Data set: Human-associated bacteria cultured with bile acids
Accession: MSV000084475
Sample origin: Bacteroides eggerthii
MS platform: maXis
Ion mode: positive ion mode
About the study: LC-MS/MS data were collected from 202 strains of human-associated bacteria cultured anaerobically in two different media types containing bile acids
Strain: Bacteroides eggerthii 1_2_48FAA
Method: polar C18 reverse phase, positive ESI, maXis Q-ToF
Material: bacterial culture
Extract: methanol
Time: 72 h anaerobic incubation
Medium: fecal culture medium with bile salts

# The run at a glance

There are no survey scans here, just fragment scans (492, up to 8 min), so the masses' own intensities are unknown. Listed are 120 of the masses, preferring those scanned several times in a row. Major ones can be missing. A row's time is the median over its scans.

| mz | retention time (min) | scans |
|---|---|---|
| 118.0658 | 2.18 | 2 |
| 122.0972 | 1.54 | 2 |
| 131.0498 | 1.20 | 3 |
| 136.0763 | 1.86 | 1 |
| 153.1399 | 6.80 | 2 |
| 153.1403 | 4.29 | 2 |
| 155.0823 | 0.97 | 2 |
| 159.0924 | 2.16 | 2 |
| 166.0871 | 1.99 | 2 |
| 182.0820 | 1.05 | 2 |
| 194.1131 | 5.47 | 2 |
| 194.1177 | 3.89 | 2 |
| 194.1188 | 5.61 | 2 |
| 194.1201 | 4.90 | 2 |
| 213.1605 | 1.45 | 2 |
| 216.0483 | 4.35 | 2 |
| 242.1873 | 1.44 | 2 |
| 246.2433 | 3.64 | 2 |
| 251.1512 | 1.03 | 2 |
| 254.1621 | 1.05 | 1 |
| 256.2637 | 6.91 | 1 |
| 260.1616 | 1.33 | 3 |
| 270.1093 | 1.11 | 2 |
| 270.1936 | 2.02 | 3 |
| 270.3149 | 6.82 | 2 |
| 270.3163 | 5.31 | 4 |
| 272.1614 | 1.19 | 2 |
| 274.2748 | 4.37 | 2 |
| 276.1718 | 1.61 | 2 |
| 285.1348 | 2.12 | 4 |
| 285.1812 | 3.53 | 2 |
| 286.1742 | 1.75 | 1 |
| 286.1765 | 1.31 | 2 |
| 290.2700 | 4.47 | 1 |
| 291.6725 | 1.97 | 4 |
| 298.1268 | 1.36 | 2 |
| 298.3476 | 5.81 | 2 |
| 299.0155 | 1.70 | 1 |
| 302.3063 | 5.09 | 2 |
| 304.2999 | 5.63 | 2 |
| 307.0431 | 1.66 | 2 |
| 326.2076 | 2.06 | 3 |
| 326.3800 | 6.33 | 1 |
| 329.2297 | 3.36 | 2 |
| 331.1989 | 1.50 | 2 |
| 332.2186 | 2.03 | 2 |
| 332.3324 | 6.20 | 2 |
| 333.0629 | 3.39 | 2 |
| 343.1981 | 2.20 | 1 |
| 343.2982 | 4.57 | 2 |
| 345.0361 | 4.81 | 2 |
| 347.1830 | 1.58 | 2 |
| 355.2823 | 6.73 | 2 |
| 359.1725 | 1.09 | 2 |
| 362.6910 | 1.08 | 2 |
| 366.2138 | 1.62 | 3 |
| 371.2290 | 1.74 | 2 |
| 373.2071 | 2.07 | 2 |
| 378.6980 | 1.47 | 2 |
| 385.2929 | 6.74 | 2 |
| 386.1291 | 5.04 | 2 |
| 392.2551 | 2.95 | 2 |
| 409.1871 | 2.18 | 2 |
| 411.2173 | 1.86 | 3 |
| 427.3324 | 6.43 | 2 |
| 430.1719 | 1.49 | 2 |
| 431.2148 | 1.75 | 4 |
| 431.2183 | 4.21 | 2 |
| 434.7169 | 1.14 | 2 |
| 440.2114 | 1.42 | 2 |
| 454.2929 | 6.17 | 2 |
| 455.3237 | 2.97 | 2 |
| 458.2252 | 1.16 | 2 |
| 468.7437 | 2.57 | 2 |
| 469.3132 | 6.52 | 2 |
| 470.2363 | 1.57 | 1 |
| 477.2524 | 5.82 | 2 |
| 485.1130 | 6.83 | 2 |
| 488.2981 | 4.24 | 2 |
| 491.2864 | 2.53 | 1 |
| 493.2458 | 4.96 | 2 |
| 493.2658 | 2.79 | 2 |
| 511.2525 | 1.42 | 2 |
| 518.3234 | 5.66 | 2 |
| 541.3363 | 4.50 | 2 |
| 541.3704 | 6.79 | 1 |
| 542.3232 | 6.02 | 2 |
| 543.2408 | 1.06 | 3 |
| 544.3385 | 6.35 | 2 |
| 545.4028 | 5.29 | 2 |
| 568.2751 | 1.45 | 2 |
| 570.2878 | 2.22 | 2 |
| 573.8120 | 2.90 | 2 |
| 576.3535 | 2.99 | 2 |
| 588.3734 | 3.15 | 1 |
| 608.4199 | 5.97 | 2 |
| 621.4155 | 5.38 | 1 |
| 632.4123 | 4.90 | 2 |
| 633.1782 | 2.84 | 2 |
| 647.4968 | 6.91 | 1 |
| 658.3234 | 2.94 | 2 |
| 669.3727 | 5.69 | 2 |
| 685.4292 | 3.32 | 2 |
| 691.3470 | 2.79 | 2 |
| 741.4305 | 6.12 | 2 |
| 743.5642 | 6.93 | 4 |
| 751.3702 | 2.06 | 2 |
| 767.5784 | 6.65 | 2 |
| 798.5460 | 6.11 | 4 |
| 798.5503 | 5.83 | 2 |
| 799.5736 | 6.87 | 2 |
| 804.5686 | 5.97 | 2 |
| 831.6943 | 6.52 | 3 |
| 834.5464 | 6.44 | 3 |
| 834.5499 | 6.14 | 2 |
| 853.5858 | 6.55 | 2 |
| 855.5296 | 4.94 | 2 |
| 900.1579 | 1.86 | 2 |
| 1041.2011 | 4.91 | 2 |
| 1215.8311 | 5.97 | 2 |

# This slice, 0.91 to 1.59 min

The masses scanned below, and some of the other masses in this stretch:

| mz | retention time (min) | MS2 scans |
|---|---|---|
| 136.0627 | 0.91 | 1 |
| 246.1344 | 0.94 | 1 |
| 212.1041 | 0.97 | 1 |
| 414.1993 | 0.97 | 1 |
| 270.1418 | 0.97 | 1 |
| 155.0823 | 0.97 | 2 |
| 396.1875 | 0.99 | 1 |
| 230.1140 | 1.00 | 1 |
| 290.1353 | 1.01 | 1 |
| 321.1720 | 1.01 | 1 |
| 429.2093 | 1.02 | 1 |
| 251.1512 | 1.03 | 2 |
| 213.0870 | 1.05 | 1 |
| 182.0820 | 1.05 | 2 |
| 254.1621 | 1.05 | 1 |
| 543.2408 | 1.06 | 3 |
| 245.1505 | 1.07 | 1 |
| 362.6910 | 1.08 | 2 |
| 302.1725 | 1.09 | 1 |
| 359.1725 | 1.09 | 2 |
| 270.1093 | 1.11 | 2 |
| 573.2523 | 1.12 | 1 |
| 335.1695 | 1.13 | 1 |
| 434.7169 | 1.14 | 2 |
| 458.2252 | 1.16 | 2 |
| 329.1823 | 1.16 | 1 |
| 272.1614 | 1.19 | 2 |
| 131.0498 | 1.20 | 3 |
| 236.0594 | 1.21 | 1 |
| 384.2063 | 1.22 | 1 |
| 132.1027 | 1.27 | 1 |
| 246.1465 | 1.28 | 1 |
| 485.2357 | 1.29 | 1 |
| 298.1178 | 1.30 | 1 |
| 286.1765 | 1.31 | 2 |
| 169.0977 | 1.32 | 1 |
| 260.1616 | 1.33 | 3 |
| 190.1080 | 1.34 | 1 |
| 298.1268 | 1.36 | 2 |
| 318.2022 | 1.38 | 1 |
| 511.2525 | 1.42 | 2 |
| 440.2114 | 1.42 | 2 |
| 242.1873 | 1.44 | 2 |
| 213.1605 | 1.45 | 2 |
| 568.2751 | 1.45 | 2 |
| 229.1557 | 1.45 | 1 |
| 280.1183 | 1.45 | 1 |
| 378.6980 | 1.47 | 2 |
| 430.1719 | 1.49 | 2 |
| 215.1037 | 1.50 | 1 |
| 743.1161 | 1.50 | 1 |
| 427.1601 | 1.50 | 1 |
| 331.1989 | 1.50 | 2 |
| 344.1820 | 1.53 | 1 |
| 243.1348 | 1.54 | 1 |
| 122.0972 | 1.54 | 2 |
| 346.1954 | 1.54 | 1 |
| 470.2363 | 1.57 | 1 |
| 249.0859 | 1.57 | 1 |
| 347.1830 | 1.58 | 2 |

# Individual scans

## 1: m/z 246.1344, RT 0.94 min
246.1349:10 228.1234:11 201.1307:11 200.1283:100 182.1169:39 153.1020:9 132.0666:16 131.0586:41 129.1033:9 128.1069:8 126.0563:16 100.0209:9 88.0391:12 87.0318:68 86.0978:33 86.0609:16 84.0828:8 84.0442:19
Ion formula C11H20NO5+; adduct and structure open. (p = 0.99).
Assigned peaks:
- 84.0442 C4H6NO+
- 86.0609 C4H8NO+
- 86.0978 C5H12N+
- 88.0391 C3H6NO2+
- 126.0563 C6H8NO2+
- 128.1069 C7H14NO+
- 132.0666 C5H10NO3+
- 182.1169 C10H16NO2+
- 200.1283 C10H18NO3+
- 228.1234 C11H18NO4+
- 246.1349 precursor

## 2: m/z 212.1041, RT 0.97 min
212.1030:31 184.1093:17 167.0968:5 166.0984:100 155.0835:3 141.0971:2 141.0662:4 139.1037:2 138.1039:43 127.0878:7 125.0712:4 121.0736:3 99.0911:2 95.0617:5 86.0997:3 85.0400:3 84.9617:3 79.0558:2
Likely formula C9H13N3O3 ([M+H]+, ion C9H14N3O3+). (p = 0.91). Likely class: Carboxylic acids and derivatives.
Assigned peaks:
- 95.0617 C5H7N2+
- 125.0712 C6H9N2O+
- 127.0878 C6H11N2O+
- 138.1039 C7H12N3+
- 141.0662 C6H9N2O2+
- 166.0984 C8H12N3O+
- 184.1093 C8H14N3O2+
- 212.1030 precursor

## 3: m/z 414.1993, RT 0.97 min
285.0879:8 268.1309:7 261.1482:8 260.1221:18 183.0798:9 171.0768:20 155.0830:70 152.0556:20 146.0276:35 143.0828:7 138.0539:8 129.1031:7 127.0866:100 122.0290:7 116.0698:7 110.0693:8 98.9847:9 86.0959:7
Likely formula C17H27N5O7 ([M+H]+, ion C17H28N5O7+). (p = 0.90). Likely class: Polypeptides. This scan alone may not settle the call.
Structure candidates for C17H27N5O7 [M+H]+, most likely first:
- CC(NC(=O)CNC(=O)C1CC(O)CN1C(=O)C1CCCN1C(=O)CN)C(=O)O (in silico) (11%)
- something else (89%)
Assigned peaks:
- 86.0959 C5H12N+
- 127.0866 C6H11N2O+
- 129.1031 C6H13N2O+
- 143.0828 C6H11N2O2+
- 152.0556 C4H10NO5+
- 155.0830 C7H11N2O2+
- 171.0768 C7H11N2O3+
- 260.1221 C5H18N5O7+
- 268.1309 C12H18N3O4+
- 285.0879 C15H13N2O4+

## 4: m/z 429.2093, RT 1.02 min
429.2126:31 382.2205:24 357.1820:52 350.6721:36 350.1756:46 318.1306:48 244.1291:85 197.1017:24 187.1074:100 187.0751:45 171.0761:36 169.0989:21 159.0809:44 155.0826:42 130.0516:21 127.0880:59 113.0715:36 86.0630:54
Fragments with one fitting formula: 127.0880 C6H11N2O+, 113.0715 C5H9N2O+.

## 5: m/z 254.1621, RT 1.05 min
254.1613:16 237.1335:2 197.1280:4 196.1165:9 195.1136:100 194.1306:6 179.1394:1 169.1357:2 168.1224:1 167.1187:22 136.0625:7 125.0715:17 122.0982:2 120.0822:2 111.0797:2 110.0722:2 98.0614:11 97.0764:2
Ion formula C11H20N5O2+; adduct and structure open. (p = 1.00). Likely class: Carboxylic acids and derivatives.
Assigned peaks:
- 98.0614 C5H8NO+
- 125.0715 C6H9N2O+
- 136.0625 C5H6N5+
- 167.1187 C9H15N2O+
- 194.1306 C10H16N3O+
- 195.1136 C10H15N2O2+
- 254.1613 precursor

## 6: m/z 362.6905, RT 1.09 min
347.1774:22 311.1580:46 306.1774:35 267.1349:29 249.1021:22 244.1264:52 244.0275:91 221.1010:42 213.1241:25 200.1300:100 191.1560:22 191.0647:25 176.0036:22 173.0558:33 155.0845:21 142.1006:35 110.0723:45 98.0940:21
Unassigned.

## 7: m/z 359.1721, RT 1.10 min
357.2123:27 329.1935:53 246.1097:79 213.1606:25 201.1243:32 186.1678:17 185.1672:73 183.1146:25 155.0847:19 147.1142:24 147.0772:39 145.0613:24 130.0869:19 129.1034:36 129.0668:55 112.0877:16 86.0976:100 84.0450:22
Fragments with one fitting formula: 129.1034 C6H13N2O+, 86.0976 C5H12N+, 84.0450 C4H6NO+. Possible markers: 86.0976 (leucine or isoleucine immonium), 84.0450 (glutamate or glutamine fragment).

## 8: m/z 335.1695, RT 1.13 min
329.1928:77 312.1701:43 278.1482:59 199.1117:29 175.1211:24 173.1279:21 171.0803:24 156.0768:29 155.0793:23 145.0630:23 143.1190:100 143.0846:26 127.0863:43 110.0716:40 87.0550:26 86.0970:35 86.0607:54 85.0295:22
Fragments with one fitting formula: 87.0550 C3H7N2O+, 86.0970 C5H12N+, 86.0607 C4H8NO+, 85.0295 C4H5O2+. Possible markers: 86.0970 (leucine or isoleucine immonium).

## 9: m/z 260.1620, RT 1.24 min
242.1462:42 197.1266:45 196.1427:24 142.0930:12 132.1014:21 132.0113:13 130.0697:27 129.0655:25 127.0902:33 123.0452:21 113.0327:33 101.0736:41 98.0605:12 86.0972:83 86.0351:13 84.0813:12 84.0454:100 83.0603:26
Likely formula C11H21N3O4 ([M+H]+, ion C11H22N3O4+).

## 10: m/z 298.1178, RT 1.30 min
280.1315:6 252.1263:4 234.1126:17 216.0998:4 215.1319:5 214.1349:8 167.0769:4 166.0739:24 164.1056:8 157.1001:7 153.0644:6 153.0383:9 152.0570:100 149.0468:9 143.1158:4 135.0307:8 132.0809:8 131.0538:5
Elutes with scan 9, and together they fit one molecule, C11H21N3O4, as [M+H]+ there and [M+K]+ here. From this scan alone: Tentative composition C11H16N5O5+. This scan alone may not settle the call. (p = 0.56).
Assigned peaks:
- 132.0809 C9H10N+
- 135.0307 C5H3N4O+
- 149.0468 C6H5N4O+
- 152.0570 C5H6N5O+
- 166.0739 C6H8N5O+
- 216.0998 C8H14N3O4+

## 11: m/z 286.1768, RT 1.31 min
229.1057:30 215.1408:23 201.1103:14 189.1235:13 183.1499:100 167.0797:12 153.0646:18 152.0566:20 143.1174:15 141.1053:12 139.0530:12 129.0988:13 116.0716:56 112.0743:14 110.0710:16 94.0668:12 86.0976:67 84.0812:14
Tentative composition C13H24N3O4+. (p = 0.57).
Structure candidates for C13H23N3O4 [M+H]+, most likely first:
- CC(C)CC(N)C(=O)NCC(=O)N1CCCC1C(=O)O (14%)
- Gly-Leu-Pro, CC(C)CC(NC(=O)CN)C(=O)N1CCCC1C(=O)O (7%)
- Pro-Ile-Gly, CCC(C)C(NC(=O)C1CCCN1)C(=O)NCC(=O)O (6%)
- CCC(C)C1NC(=O)COC(=O)C(CCCN)NC1=O (in silico) (3%)
- something else (70%)
Assigned peaks:
- 84.0812 C5H10N+
- 86.0976 C5H12N+
- 94.0668 C6H8N+
- 110.0710 C5H8N3+
- 116.0716 C5H10NO2+
- 143.1174 C7H15N2O+
- 183.1499 C10H19N2O+
- 189.1235 C8H17N2O3+
- 215.1408 C10H19N2O3+
- 229.1057 C9H15N3O4+•

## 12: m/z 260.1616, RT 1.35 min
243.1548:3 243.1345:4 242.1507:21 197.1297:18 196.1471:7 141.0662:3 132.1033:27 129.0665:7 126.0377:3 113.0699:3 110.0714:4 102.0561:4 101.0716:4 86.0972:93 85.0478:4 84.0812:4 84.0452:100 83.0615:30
Tentatively Gln-Leu, CC(C)CC(NC(=O)C(N)CCC(N)=O)C(=O)O or a related isomer (C11H21N3O4, [M+H]+). (p = 0.53). Likely class: Carboxylic acids and derivatives.
Assigned peaks:
- 83.0615 C4H7N2+
- 84.0452 C4H6NO+
- 86.0972 C5H12N+
- 101.0716 C4H9N2O+
- 129.0665 C5H9N2O2+
- 132.1033 C6H14NO2+
- 197.1297 C10H17N2O2+
- 242.1507 C11H20N3O3+
- 243.1345 C11H19N2O4+

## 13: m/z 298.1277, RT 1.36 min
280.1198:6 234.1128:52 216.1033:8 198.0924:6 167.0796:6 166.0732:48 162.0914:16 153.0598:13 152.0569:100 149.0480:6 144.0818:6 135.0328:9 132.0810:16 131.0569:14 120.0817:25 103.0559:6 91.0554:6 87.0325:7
Tentative composition C14H20NO6+. This scan alone may not settle the call. (p = 0.87).
Assigned peaks:
- 91.0554 C7H7+
- 103.0559 C8H7+
- 120.0817 C8H10N+
- 132.0810 C9H10N+
- 144.0818 C10H10N+
- 152.0569 C4H10NO5+
- 162.0914 C10H12NO+
- 198.0924 C13H12NO+
- 216.1033 C13H14NO2+
- 234.1128 C13H16NO3+
- 280.1198 C14H18NO5+

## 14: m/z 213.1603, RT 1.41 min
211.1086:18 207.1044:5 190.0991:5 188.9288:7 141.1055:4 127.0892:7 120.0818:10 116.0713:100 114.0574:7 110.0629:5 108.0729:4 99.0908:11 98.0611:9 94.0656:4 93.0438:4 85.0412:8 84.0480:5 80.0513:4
Likely formula C11H20N2O2 ([M+H]+, ion C11H21N2O2+). (p = 0.82).
Assigned peaks:
- 85.0412 C3H5N2O+
- 94.0656 C6H8N+
- 98.0611 C5H8NO+
- 116.0713 C5H10NO2+
- 120.0818 C8H10N+

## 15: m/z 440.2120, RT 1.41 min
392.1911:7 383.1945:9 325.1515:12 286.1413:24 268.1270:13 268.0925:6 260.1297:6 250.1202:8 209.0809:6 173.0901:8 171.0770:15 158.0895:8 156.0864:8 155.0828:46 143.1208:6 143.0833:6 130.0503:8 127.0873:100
Tentatively NCC(=O)N1CCCC1C(=O)N1CC(O)CC1C(=O)NCC(=O)N1CCCC1C(=O)O or a related isomer (C19H29N5O7, [M+H]+). (p = 0.65).
Assigned peaks:
- 127.0873 C6H11N2O+
- 130.0503 C5H8NO3+
- 143.0833 C6H11N2O2+
- 155.0828 C7H11N2O2+
- 171.0770 C7H11N2O3+
- 209.0809 C11H13O4+
- 250.1202 C12H16N3O3+
- 260.1297 C15H18NO3+
- 268.0925 C11H14N3O5+
- 268.1270 C7H18N5O6+
- 286.1413 C12H20N3O5+
- 325.1515 C14H21N4O5+
- 383.1945 C17H27N4O6+

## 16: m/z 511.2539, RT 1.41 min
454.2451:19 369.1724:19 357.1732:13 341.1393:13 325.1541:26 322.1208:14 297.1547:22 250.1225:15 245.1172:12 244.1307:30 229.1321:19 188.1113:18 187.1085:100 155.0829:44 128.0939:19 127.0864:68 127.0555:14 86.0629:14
Tentative composition C22H35N6O8+. This scan alone may not settle the call. (p = 0.59).
Structure candidates for C22H34N6O8 [M+H]+, most likely first:
- CC(NC(=O)C1CCCN1C(=O)CNC(=O)C1CC(O)CN1C(=O)C1CCCN1C(=O)CN)C(=O)O (19%)
- something else (81%)
Assigned peaks:
- 127.0555 C10H7+
- 127.0864 C6H11N2O+
- 155.0829 C7H11N2O2+
- 187.1085 C8H15N2O3+
- 244.1307 C10H18N3O4+
- 369.1724 C11H25N6O8+
- 454.2451 C21H34N4O7+•

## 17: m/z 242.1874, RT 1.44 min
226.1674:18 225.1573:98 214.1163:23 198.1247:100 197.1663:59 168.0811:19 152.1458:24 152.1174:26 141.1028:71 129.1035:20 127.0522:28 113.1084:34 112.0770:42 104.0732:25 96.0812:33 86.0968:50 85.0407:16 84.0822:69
Tentative composition C12H24N3O2+. (p = 0.69).
Structure candidates for C12H23N3O2 [M+H]+, most likely first:
- 3-(4-aminobutyl)-6-(2-methylpropyl)piperazine-2,5-dione, CC(C)CC1NC(=O)C(CCCCN)NC1=O (32%)
- 3-(4-aminobutyl)-6-[(2S)-butan-2-yl]piperazine-2,5-dione, CCC(C)C1NC(=O)C(CCCCN)NC1=O (in silico) (5%)
- something else (63%)
Assigned peaks:
- 84.0822 C5H10N+
- 85.0407 C3H5N2O+
- 86.0968 C5H12N+
- 96.0812 C6H10N+
- 112.0770 C6H10NO+
- 113.1084 C6H13N2+
- 129.1035 C6H13N2O+
- 141.1028 C7H13N2O+
- 197.1663 C11H21N2O+
- 198.1247 C9H16N3O2+

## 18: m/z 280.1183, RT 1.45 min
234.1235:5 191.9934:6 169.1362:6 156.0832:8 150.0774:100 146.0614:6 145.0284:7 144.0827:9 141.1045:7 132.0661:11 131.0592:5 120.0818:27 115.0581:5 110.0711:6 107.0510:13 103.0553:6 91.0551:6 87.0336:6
Tentative composition C14H18NO5+. (p = 0.55).
Assigned peaks:
- 91.0551 C7H7+
- 103.0553 C8H7+
- 120.0818 C8H10N+
- 132.0661 C5H10NO3+
- 145.0284 C9H5O2+
- 146.0614 C9H8NO+
- 150.0774 C5H12NO4+

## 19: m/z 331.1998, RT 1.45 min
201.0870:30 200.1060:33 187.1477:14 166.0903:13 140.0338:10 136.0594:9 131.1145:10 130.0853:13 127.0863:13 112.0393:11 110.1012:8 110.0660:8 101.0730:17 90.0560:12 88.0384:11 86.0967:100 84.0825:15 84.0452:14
Likely formula C14H26N4O5 ([M+H]+, ion C14H27N4O5+). This scan alone may not settle the call. (p = 0.78).
Assigned peaks:
- 84.0452 C4H6NO+
- 86.0967 C5H12N+
- 90.0560 C3H8NO2+
- 112.0393 C5H6NO2+
- 127.0863 C6H11N2O+
- 201.0870 C8H13N2O4+

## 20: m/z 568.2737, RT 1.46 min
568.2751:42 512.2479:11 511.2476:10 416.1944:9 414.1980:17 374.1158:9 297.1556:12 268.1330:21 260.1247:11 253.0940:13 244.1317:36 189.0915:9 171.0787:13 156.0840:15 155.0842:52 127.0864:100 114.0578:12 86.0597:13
Fragments with one fitting formula: 86.0597 C4H8NO+.

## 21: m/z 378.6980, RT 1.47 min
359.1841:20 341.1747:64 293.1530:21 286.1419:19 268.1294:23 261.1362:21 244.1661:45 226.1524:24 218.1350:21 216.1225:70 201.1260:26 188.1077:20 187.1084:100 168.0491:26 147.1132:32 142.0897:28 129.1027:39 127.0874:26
Fragments with one fitting formula: 147.1132 C6H15N2O2+.

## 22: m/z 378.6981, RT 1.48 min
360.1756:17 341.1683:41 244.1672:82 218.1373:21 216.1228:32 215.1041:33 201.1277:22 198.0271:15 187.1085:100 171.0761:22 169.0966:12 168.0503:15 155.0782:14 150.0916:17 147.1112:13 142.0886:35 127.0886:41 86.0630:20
Unassigned.

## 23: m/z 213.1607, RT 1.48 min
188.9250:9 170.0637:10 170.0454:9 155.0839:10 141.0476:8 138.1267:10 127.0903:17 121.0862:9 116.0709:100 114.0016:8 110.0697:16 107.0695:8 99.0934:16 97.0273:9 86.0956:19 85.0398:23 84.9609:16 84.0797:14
Likely formula C11H20N2O2 ([M+H]+, ion C11H21N2O2+). (p = 0.75).
Assigned peaks:
- 85.0398 C3H5N2O+
- 86.0956 C5H12N+
- 116.0709 C5H10NO2+

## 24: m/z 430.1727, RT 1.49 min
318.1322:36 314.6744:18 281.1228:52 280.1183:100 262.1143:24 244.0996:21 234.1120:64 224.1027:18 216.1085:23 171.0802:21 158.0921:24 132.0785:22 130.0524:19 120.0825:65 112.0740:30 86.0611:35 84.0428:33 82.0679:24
Likely formula C19H27NO10 ([M+H]+, ion C19H28NO10+). This scan alone may not settle the call. (p = 0.90).
Assigned peaks:
- 86.0611 C4H8NO+
- 120.0825 C8H10N+
- 171.0802 C12H11O+
- 234.1120 C13H16NO3+
- 280.1183 C14H18NO5+
- 281.1228 C11H21O8+
- 318.1322 C14H22O8+•

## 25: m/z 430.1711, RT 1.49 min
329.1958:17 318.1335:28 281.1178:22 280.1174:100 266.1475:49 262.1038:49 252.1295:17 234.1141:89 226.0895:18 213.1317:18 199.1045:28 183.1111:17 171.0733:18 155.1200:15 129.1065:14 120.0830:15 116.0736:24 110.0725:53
Ion formula C19H28NO10+; adduct and structure open. This scan alone may not settle the call.

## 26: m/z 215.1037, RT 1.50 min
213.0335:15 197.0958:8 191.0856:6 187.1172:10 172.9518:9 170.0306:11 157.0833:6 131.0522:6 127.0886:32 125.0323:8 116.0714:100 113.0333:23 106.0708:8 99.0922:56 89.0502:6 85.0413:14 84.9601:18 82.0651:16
Likely formula C9H14N2O4 ([M+H]+, ion C9H15N2O4+). (p = 0.80). Likely class: Carboxylic acids and derivatives.
Assigned peaks:
- 82.0651 C5H8N+
- 85.0413 C3H5N2O+
- 99.0922 C5H11N2+
- 116.0714 C5H10NO2+

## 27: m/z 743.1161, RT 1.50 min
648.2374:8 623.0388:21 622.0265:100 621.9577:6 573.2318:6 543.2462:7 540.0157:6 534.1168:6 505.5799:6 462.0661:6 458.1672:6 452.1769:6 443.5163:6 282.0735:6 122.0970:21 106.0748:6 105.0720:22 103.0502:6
Fragments with one fitting formula: 122.0970 C8H12N+, 103.0502 C3H7N2O2+.

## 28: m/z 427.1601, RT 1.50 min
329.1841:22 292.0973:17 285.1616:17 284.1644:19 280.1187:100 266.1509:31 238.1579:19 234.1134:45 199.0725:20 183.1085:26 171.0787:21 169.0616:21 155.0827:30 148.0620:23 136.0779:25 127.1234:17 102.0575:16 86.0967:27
Losses from the precursor: H3PO4 to 329.1841. Fragments with one fitting formula: 127.1234 C7H15N2+, 86.0967 C5H12N+. Possible markers: 86.0967 (leucine or isoleucine immonium).

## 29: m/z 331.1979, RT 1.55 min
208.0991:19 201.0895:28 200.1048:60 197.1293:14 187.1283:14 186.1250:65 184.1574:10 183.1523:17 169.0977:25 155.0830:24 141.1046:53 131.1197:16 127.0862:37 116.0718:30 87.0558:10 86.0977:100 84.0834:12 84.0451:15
Tentative composition C14H27N4O5+. (p = 0.80).
Structure candidates for C14H26N4O5 [M+H]+, most likely first:
- Leu-Gln-Ala, CC(C)CC(N)C(=O)NC(CCC(N)=O)C(=O)NC(C)C(=O)O (15%)
- Ile-Gln-Ala, CCC(C)C(N)C(=O)NC(CCC(N)=O)C(=O)NC(C)C(=O)O (7%)
- Ala-Gln-Ile, CCC(C)C(NC(=O)C(CCC(N)=O)NC(=O)C(C)N)C(=O)O (4%)
- something else (74%)
Assigned peaks:
- 84.0451 C4H6NO+
- 86.0977 C5H12N+
- 87.0558 C3H7N2O+
- 116.0718 C5H10NO2+
- 127.0862 C6H11N2O+
- 155.0830 C7H11N2O2+
- 169.0977 C8H13N2O2+
- 186.1250 C8H16N3O2+
- 197.1293 C10H17N2O2+
- 200.1048 C8H14N3O3+
- 201.0895 C11H11N3O+•
- 208.0991 C11H14NO3+

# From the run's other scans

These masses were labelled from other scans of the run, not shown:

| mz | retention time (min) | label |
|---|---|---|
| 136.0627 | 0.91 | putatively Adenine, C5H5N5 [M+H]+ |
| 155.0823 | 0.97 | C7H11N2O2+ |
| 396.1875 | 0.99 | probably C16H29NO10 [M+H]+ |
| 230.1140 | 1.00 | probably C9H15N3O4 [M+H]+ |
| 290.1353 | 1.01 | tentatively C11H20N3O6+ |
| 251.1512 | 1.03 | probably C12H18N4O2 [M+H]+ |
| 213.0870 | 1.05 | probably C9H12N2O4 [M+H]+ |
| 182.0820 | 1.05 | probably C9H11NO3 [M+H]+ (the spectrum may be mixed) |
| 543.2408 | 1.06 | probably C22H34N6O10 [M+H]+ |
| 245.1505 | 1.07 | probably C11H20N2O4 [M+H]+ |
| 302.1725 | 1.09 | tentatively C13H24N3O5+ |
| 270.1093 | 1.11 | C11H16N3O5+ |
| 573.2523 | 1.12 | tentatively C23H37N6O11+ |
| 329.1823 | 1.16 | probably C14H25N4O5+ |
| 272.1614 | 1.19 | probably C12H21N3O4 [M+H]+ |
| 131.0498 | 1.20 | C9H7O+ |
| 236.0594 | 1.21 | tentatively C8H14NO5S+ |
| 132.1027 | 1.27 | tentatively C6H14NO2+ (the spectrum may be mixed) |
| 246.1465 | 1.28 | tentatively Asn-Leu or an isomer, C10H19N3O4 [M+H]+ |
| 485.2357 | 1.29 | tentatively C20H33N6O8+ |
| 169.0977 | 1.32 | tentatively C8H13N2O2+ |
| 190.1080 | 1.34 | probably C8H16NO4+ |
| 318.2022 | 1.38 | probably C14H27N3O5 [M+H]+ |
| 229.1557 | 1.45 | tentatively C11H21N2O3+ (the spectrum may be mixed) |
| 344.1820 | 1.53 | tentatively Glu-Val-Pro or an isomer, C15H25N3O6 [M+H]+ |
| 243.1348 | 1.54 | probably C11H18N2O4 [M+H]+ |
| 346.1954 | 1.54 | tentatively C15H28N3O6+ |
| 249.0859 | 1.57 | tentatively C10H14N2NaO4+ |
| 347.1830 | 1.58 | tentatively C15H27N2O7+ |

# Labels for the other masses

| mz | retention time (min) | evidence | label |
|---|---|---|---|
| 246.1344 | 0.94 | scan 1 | C11H20NO5+ |
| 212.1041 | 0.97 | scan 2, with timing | probably [M+H-H2O]+ of the molecule that gives 230.1140 (C9H15N3O4) |
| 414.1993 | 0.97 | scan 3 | probably C17H27N5O7 [M+H]+ |
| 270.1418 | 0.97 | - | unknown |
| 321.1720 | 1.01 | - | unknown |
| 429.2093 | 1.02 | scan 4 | unknown |
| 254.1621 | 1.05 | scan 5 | C11H20N5O2+ |
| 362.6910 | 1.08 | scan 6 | unknown |
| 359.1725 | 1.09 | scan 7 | unknown |
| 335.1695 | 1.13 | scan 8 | unknown |
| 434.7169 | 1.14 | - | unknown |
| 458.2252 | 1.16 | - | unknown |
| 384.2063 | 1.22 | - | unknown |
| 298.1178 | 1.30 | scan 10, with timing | tentatively C11H16N5O5+, though it may just be [M+K]+ of the molecule that gives 260.1616 (tentatively Gln-Leu or an isomer) |
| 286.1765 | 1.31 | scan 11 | tentatively C13H24N3O4+ |
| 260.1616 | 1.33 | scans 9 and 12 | tentatively Gln-Leu or an isomer, C11H21N3O4 [M+H]+ |
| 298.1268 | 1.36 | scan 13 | tentatively C14H20NO6+ |
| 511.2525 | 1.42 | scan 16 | tentatively C22H35N6O8+ |
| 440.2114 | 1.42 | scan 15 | tentatively NCC(=O)N1CCCC1C(=O)N1CC(O)CC1C(=O)NCC(=O)N1CCCC1C(=O)O or an isomer, C19H29N5O7 [M+H]+ |
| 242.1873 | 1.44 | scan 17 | tentatively C12H24N3O2+ |
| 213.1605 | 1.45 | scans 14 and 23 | probably C11H20N2O2 [M+H]+ |
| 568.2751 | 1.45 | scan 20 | unknown |
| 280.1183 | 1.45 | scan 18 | tentatively C14H18NO5+ |
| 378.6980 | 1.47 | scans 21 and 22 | unknown |
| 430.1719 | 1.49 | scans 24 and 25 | probably C19H27NO10 [M+H]+ |
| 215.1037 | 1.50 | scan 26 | probably C9H14N2O4 [M+H]+ |
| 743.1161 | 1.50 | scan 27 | unknown |
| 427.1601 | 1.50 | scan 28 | unknown |
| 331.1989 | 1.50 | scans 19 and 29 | probably C14H26N4O5 [M+H]+ |
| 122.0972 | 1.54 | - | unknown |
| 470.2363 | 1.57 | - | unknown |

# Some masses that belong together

- At 1.00 min, 2 masses probably come from one molecule, C9H15N3O4: 230.1140 [M+H]+ and 212.1041 [M+H-H2O]+.